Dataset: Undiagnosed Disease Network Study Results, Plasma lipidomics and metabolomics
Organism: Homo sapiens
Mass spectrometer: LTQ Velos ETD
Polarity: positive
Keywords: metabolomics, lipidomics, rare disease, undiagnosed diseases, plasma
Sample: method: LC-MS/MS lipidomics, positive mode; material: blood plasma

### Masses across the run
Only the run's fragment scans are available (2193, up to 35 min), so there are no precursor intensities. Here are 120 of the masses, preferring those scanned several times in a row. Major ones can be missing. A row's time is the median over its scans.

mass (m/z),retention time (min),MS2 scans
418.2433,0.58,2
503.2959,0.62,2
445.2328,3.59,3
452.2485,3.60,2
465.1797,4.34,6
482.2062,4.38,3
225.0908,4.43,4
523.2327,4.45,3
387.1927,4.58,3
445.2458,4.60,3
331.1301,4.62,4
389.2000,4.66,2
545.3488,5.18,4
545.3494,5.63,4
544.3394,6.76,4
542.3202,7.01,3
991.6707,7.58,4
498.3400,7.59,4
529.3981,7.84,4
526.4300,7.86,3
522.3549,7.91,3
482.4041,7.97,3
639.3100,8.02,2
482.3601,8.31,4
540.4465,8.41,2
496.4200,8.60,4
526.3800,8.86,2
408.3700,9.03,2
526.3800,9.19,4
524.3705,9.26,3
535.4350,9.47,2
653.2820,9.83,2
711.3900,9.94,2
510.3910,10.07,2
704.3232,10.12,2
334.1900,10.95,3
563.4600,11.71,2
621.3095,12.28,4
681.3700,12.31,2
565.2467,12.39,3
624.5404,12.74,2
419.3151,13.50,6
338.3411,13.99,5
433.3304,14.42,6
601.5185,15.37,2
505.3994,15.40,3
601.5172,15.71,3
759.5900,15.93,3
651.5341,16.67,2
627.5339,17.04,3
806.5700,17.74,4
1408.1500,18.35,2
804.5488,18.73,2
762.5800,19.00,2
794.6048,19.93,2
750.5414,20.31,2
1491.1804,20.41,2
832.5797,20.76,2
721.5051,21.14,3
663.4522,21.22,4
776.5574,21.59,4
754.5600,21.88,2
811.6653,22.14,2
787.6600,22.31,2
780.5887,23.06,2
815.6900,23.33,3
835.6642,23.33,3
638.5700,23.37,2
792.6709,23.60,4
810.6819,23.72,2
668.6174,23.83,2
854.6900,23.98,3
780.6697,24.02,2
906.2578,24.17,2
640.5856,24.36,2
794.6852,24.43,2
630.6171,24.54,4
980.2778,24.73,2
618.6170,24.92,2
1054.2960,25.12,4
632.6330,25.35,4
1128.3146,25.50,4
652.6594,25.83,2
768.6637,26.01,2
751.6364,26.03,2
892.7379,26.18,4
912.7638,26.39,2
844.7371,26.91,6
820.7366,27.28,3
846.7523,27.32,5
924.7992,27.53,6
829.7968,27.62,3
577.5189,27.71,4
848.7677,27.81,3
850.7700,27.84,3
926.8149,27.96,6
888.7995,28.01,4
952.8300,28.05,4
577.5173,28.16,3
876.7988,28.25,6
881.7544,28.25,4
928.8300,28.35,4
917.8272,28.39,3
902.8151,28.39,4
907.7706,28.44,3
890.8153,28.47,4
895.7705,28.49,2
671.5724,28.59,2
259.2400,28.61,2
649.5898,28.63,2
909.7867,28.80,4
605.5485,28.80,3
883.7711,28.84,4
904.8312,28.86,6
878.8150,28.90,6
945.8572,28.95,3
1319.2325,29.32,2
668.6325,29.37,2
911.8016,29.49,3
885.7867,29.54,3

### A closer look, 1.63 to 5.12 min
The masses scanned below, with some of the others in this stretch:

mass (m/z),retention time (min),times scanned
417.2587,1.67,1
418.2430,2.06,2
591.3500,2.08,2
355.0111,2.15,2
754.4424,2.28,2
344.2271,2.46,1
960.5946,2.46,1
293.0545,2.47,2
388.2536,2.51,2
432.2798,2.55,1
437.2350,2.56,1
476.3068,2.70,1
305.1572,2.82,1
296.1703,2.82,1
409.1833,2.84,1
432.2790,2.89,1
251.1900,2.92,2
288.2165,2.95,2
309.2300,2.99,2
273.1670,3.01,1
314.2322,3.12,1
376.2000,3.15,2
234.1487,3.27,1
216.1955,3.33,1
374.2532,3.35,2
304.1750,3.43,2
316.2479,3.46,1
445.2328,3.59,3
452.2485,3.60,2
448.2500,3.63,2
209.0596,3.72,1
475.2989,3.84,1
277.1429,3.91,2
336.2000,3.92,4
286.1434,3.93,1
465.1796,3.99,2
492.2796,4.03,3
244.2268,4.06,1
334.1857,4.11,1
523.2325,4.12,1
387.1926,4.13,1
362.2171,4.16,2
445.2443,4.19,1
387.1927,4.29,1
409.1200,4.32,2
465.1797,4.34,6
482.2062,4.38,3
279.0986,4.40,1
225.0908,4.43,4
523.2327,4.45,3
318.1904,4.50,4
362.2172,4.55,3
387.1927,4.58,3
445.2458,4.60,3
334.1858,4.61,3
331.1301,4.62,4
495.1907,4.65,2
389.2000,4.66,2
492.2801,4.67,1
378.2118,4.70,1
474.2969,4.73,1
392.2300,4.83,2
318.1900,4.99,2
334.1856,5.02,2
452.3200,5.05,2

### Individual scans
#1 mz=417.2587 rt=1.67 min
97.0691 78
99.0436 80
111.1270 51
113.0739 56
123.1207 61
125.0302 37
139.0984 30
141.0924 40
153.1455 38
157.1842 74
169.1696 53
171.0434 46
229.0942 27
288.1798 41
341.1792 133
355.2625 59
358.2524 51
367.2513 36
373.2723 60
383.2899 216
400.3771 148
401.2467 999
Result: Fragments with one fitting formula: 169.1696 C10H21N2+, 99.0436 C5H7O2+.

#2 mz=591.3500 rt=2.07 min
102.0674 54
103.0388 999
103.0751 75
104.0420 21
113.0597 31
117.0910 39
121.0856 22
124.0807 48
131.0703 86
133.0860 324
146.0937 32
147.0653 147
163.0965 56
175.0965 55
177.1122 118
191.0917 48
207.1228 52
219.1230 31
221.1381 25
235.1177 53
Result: Fragments with one fitting formula: 163.0965 C7H15O4+, 147.0653 C6H11O4+, 133.0860 C6H13O3+, 131.0703 C6H11O3+, 103.0751 C5H11O2+, 103.0388 C4H7O3+. Possible markers: 133.0860 (polyethylene glycol unit). Tentative formulas, best first: C33H51O9+ 0.24.

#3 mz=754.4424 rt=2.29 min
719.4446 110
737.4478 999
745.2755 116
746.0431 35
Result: Best ion formula, uncertain: C32H68NO18+. A better scan would help confirm this. Much of the strong signal is not assigned to this ion.

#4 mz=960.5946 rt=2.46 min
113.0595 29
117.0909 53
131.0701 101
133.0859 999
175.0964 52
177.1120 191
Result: Likely formula C42H86O22 ([M+NH4]+, ion C42H90NO22+). Likely class: Organooxygen compounds.
Peak formulas, by exact mass:
117.0909 = C6H13O2+
131.0701 = C6H11O3+
133.0859 = C6H13O3+
175.0964 = C8H15O4+
177.1120 = C8H17O4+
Chance of each structure for C42H86O22 [M+NH4]+:
OCCOCCOCCOCCOCCOCCOCCOCCOCCOCCOCCOCCOCCOCCOCCOCCOCCOCCOCCOCCOCCO: 46%
not listed: 54%

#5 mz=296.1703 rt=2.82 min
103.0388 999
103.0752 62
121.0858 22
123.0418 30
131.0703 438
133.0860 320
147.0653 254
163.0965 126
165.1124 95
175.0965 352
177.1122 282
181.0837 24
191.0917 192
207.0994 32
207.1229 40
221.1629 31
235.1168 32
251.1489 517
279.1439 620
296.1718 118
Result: [M+NH4]+ of C12H22O7; best candidate, uncertain: 1,4,7,10,13,16-hexaoxacyclooctadecan-2-one, O=C1COCCOCCOCCOCCOCCO1.
Peak formulas, by exact mass:
103.0388 = C4H7O3+
103.0752 = C5H11O2+
131.0703 = C6H11O3+
133.0860 = C6H13O3+
147.0653 = C6H11O4+
163.0965 = C7H15O4+
165.1124 = C7H17O4+
175.0965 = C8H15O4+
177.1122 = C8H17O4+
191.0917 = C8H15O5+
207.1229 = C9H19O5+
251.1489 = C11H23O6+
279.1439 = C12H23O7+
296.1718 = precursor
Chance of each structure for C12H22O7 [M+NH4]+:
1,4,7,10,13,16-hexaoxacyclooctadecan-2-one, O=C1COCCOCCOCCOCCOCCO1: 52%
2-(1,4,7,10,13-pentaoxacyclopentadec-2-yl)acetic acid, O=C(O)CC1COCCOCCOCCOCCO1: 6%
not listed: 42%

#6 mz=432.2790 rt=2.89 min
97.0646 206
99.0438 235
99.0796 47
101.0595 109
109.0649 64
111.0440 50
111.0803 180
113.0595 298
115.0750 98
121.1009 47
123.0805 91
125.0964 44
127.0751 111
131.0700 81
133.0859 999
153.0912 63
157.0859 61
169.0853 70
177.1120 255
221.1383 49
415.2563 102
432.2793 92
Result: [M+NH4]+ of C18H38O10, probably Nonaethylene glycol, OCCOCCOCCOCCOCCOCCOCCOCCOCCO. A better scan would help confirm this.
Peak formulas, by exact mass:
97.0646 = C6H9O+
99.0438 = C5H7O2+
99.0796 = C6H11O+
101.0595 = C5H9O2+
109.0649 = C7H9O+
111.0440 = C6H7O2+
111.0803 = C7H11O+
113.0595 = C6H9O2+
115.0750 = C6H11O2+
121.1009 = C9H13+
123.0805 = C8H11O+
125.0964 = C8H13O+
127.0751 = C7H11O2+
131.0700 = C6H11O3+
133.0859 = C6H13O3+
153.0912 = C9H13O2+
157.0859 = C8H13O3+
169.0853 = C9H13O3+
177.1120 = C8H17O4+
221.1383 = C10H21O5+
432.2793 = precursor
Chance of each structure for C18H38O10 [M+NH4]+:
Nonaethylene glycol, OCCOCCOCCOCCOCCOCCOCCOCCOCCO: 76%
not listed: 24%

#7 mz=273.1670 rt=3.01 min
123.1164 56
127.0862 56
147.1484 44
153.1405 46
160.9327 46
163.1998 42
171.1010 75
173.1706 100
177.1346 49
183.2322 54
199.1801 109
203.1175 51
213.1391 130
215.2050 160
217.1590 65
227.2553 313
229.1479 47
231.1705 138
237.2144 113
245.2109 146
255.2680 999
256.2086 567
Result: Fragments with one fitting formula: 127.0862 C6H11N2O+, 123.1164 C9H15+.

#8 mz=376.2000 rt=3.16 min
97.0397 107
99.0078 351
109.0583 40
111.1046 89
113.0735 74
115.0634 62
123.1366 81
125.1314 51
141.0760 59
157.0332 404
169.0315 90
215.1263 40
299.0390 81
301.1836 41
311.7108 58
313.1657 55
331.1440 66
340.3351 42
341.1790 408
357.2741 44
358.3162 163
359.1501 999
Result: Fragments with one fitting formula: 99.0078 C4H3O3+, 97.0397 C4H5N2O+.

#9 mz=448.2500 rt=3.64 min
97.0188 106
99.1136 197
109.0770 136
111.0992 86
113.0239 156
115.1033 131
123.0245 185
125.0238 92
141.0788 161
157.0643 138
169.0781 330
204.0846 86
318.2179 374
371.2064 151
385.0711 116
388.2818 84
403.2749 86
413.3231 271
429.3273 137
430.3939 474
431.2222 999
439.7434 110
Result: Fragments with one fitting formula: 157.0643 C11H9O+.

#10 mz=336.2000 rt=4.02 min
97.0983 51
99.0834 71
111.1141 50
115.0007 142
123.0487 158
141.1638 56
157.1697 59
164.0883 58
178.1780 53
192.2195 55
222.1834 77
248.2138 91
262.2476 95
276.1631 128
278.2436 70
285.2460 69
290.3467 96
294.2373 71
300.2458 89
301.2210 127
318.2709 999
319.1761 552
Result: Fragments with one fitting formula: 157.1697 C9H21N2+, 141.1638 C10H21+.

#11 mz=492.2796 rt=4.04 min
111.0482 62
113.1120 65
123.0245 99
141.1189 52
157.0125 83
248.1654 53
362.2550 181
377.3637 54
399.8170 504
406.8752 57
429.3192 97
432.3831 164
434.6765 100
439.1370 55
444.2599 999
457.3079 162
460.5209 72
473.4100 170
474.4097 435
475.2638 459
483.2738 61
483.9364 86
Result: Composition C23H42NO10+; not identified further. A better scan would help confirm this.

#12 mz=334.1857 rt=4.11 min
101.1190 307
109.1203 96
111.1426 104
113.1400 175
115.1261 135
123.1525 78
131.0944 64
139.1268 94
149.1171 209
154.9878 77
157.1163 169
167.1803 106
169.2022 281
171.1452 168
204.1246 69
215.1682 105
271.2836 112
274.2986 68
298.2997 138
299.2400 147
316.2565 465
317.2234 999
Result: Composition C15H28NO7+; not identified further. A better scan would help confirm this. Much of the strong signal is not assigned to this ion.

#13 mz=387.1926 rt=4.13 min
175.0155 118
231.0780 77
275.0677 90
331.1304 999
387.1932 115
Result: Mass differences fit C4H8 to 331.1304. Tentative formulas, best first: C19H32O6P+ 0.59; C24H28NaO3+ 0.08. Top candidate: [M+H]+ of C19H31O6P. Assuming C19H32O6P+: fragment formulas: 331.1304 C15H24O6P+, 275.0677 C11H16O6P+, 231.0780 C10H16O4P+, 175.0155 C6H8O4P+.

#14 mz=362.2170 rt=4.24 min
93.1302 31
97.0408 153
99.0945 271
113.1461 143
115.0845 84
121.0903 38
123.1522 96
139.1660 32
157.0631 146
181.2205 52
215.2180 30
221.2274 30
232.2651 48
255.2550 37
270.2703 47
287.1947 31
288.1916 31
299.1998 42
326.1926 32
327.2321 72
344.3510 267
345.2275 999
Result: Composition C17H32NO7+; not identified further. A better scan would help confirm this. Much of the strong signal is not assigned to this ion.

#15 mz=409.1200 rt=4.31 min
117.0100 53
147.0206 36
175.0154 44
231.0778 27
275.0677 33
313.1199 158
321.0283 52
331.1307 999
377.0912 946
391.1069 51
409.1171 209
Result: Likely metal adduct ion.

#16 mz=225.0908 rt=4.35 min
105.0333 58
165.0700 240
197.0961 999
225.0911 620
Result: [M+H-H2O]+ of C15H14O3; best candidate, uncertain: methyl 2-hydroxy-2,2-diphenylacetate, COC(=O)C(O)(c1ccccc1)c1ccccc1.
Peak formulas, by exact mass:
105.0333 = C7H5O+
165.0700 = C13H9+
197.0961 = C14H13O+
225.0911 = precursor
Chance of each structure for C15H14O3 [M+H-H2O]+:
methyl 2-hydroxy-2,2-diphenylacetate, COC(=O)C(O)(c1ccccc1)c1ccccc1: 69%
not listed: 31%

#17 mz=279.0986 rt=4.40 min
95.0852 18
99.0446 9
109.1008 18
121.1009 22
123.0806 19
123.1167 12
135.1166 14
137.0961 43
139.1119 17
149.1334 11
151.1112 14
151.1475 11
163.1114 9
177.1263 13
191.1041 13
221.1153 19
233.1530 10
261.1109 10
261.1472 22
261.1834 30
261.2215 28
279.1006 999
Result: Fragments with one fitting formula: 151.1112 C10H15O+, 139.1119 C9H15O+, 137.0961 C9H13O+, 135.1166 C10H15+, 123.1167 C9H15+, 123.0806 C8H11O+, 121.1009 C9H13+, 109.1008 C8H13+, 95.0852 C7H11+.

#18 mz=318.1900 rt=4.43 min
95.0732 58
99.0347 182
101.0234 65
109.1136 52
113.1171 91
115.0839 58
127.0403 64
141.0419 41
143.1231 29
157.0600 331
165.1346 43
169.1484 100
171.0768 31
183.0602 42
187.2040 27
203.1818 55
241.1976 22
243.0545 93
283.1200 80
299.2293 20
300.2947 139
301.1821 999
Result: Composition C15H28NO6+; not identified further. A better scan would help confirm this. Much of the strong signal is not assigned to this ion.

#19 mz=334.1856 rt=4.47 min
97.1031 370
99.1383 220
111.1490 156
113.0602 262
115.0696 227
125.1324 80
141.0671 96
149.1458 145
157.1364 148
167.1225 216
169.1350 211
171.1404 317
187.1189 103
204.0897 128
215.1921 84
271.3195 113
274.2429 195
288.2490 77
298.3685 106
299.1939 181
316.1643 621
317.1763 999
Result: Composition C15H28NO7+; not identified further. A better scan would help confirm this. Much of the strong signal is not assigned to this ion.

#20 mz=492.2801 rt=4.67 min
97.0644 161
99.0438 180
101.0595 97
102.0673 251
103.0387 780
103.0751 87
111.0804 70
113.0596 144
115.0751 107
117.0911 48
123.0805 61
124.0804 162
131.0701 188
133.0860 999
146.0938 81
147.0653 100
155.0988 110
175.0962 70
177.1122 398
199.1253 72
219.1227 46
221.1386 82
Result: Composition C23H42NO10+; not identified further. A better scan would help confirm this.
Peak formulas, by exact mass:
97.0644 = C6H9O+
99.0438 = C5H7O2+
101.0595 = C5H9O2+
103.0387 = C4H7O3+
103.0751 = C5H11O2+
111.0804 = C7H11O+
113.0596 = C6H9O2+
115.0751 = C6H11O2+
117.0911 = C6H13O2+
123.0805 = C8H11O+
131.0701 = C6H11O3+
133.0860 = C6H13O3+
147.0653 = C6H11O4+
175.0962 = C8H15O4+
177.1122 = C8H17O4+
219.1227 = C10H19O5+
221.1386 = C10H21O5+

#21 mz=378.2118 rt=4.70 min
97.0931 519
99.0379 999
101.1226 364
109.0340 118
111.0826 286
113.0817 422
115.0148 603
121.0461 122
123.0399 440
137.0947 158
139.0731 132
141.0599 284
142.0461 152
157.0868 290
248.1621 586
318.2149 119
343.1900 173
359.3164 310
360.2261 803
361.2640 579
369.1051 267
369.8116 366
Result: Fragments with one fitting formula: 113.0817 C4H9N4+.

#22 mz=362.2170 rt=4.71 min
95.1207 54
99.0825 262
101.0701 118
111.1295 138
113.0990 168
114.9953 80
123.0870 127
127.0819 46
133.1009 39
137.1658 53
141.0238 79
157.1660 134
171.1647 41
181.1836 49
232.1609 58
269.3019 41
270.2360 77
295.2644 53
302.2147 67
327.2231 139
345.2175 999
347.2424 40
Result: Composition C17H32NO7+; not identified further. A better scan would help confirm this.

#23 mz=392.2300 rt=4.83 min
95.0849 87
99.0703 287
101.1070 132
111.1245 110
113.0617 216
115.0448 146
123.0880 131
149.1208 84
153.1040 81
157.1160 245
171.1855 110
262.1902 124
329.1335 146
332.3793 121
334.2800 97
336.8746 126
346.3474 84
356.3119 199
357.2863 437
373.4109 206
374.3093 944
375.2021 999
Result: Fragments with one fitting formula: 171.1855 C10H23N2+, 101.1070 C5H13N2+, 95.0849 C7H11+.

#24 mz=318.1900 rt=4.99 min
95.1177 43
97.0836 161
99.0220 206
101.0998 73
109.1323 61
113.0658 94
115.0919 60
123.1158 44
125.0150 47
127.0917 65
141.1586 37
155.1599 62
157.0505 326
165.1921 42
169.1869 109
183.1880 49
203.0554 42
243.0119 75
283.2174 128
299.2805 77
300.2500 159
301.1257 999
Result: Composition C15H28NO6+; not identified further. A better scan would help confirm this. Much of the strong signal is not assigned to this ion.

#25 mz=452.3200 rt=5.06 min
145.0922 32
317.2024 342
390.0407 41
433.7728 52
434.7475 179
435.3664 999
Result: Composition C22H46NO8+; not identified further. A better scan would help confirm this. Much of the strong signal is not assigned to this ion.

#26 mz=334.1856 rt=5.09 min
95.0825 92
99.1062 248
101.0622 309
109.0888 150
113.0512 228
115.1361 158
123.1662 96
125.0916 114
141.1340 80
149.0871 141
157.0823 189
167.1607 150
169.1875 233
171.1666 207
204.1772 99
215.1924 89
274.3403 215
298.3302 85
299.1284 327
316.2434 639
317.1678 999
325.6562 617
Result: Composition C15H28NO7+; not identified further. A better scan would help confirm this. Much of the strong signal is not assigned to this ion.

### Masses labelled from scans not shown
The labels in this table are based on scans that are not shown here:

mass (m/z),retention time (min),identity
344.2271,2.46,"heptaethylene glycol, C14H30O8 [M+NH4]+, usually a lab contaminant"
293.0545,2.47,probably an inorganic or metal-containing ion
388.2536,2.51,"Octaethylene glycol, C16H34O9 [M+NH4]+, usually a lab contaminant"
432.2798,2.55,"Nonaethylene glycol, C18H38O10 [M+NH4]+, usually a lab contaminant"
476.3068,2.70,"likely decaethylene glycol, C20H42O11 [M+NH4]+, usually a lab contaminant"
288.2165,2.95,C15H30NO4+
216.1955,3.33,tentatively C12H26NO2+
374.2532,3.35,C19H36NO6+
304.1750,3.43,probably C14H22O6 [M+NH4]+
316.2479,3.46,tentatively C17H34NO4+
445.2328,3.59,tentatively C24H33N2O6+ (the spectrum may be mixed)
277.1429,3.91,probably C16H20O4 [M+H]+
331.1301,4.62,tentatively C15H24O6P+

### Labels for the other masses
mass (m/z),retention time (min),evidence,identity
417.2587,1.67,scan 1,unknown
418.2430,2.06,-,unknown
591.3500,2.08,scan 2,unknown
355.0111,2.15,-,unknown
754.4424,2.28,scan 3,tentatively C32H68NO18+ (the spectrum may be mixed)
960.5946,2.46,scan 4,probably C42H86O22 [M+NH4]+
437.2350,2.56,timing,"probably [M+Na]+ of the molecule that gives 432.2798 (Nonaethylene glycol), usually a lab contaminant"
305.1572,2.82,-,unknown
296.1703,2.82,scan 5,"tentatively 1,4,7,10,13,16-hexaoxacyclooctadecan-2-one, C12H22O7 [M+NH4]+, usually a lab contaminant"
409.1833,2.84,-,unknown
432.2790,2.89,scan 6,"likely Nonaethylene glycol, C18H38O10 [M+NH4]+, usually a lab contaminant"
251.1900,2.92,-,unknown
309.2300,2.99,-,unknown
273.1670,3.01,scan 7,unknown
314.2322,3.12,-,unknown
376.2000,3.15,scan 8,unknown
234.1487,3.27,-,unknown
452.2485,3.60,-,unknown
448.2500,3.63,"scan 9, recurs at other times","unknown (perhaps background, or a peak's tail)"
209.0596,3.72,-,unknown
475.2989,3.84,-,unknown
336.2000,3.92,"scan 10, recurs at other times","unknown (perhaps background, or a peak's tail)"
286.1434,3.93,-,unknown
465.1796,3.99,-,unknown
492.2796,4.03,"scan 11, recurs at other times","probably C23H42NO10+ (perhaps background, or a peak's tail)"
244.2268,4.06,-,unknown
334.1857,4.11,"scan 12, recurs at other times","probably C15H28NO7+ (the spectrum may be mixed) (perhaps background, or a peak's tail)"
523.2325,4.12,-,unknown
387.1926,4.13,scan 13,unknown
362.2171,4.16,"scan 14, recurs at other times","probably C17H32NO7+ (the spectrum may be mixed) (perhaps background, or a peak's tail)"
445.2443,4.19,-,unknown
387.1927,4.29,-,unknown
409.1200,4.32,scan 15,probably a metal adduct ion
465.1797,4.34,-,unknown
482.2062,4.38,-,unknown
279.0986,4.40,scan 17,unknown
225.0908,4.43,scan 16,"tentatively methyl 2-hydroxy-2,2-diphenylacetate, C15H14O3 [M+H-H2O]+"
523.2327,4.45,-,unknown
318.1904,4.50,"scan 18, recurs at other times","probably C15H28NO6+ (the spectrum may be mixed) (perhaps background, or a peak's tail)"
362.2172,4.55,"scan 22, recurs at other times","probably C17H32NO7+ (perhaps background, or a peak's tail)"
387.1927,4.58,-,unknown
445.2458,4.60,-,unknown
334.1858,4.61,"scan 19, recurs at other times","probably C15H28NO7+ (the spectrum may be mixed) (perhaps background, or a peak's tail)"
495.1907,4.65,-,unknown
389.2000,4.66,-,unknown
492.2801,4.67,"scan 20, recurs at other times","probably C23H42NO10+ (perhaps background, or a peak's tail)"
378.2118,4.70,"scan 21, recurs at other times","unknown (perhaps background, or a peak's tail)"
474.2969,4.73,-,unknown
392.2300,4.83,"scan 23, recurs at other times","unknown (perhaps background, or a peak's tail)"
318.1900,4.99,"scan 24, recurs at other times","probably C15H28NO6+ (the spectrum may be mixed) (perhaps background, or a peak's tail)"
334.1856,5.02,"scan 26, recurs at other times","probably C15H28NO7+ (the spectrum may be mixed) (perhaps background, or a peak's tail)"
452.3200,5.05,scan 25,probably C22H46NO8+ (the spectrum may be mixed)

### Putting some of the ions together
- At 2.55 min, 2 masses probably come from one molecule, Nonaethylene glycol (C18H38O10), usually a lab contaminant: 432.2798 [M+NH4]+ and 437.2350 [M+Na]+.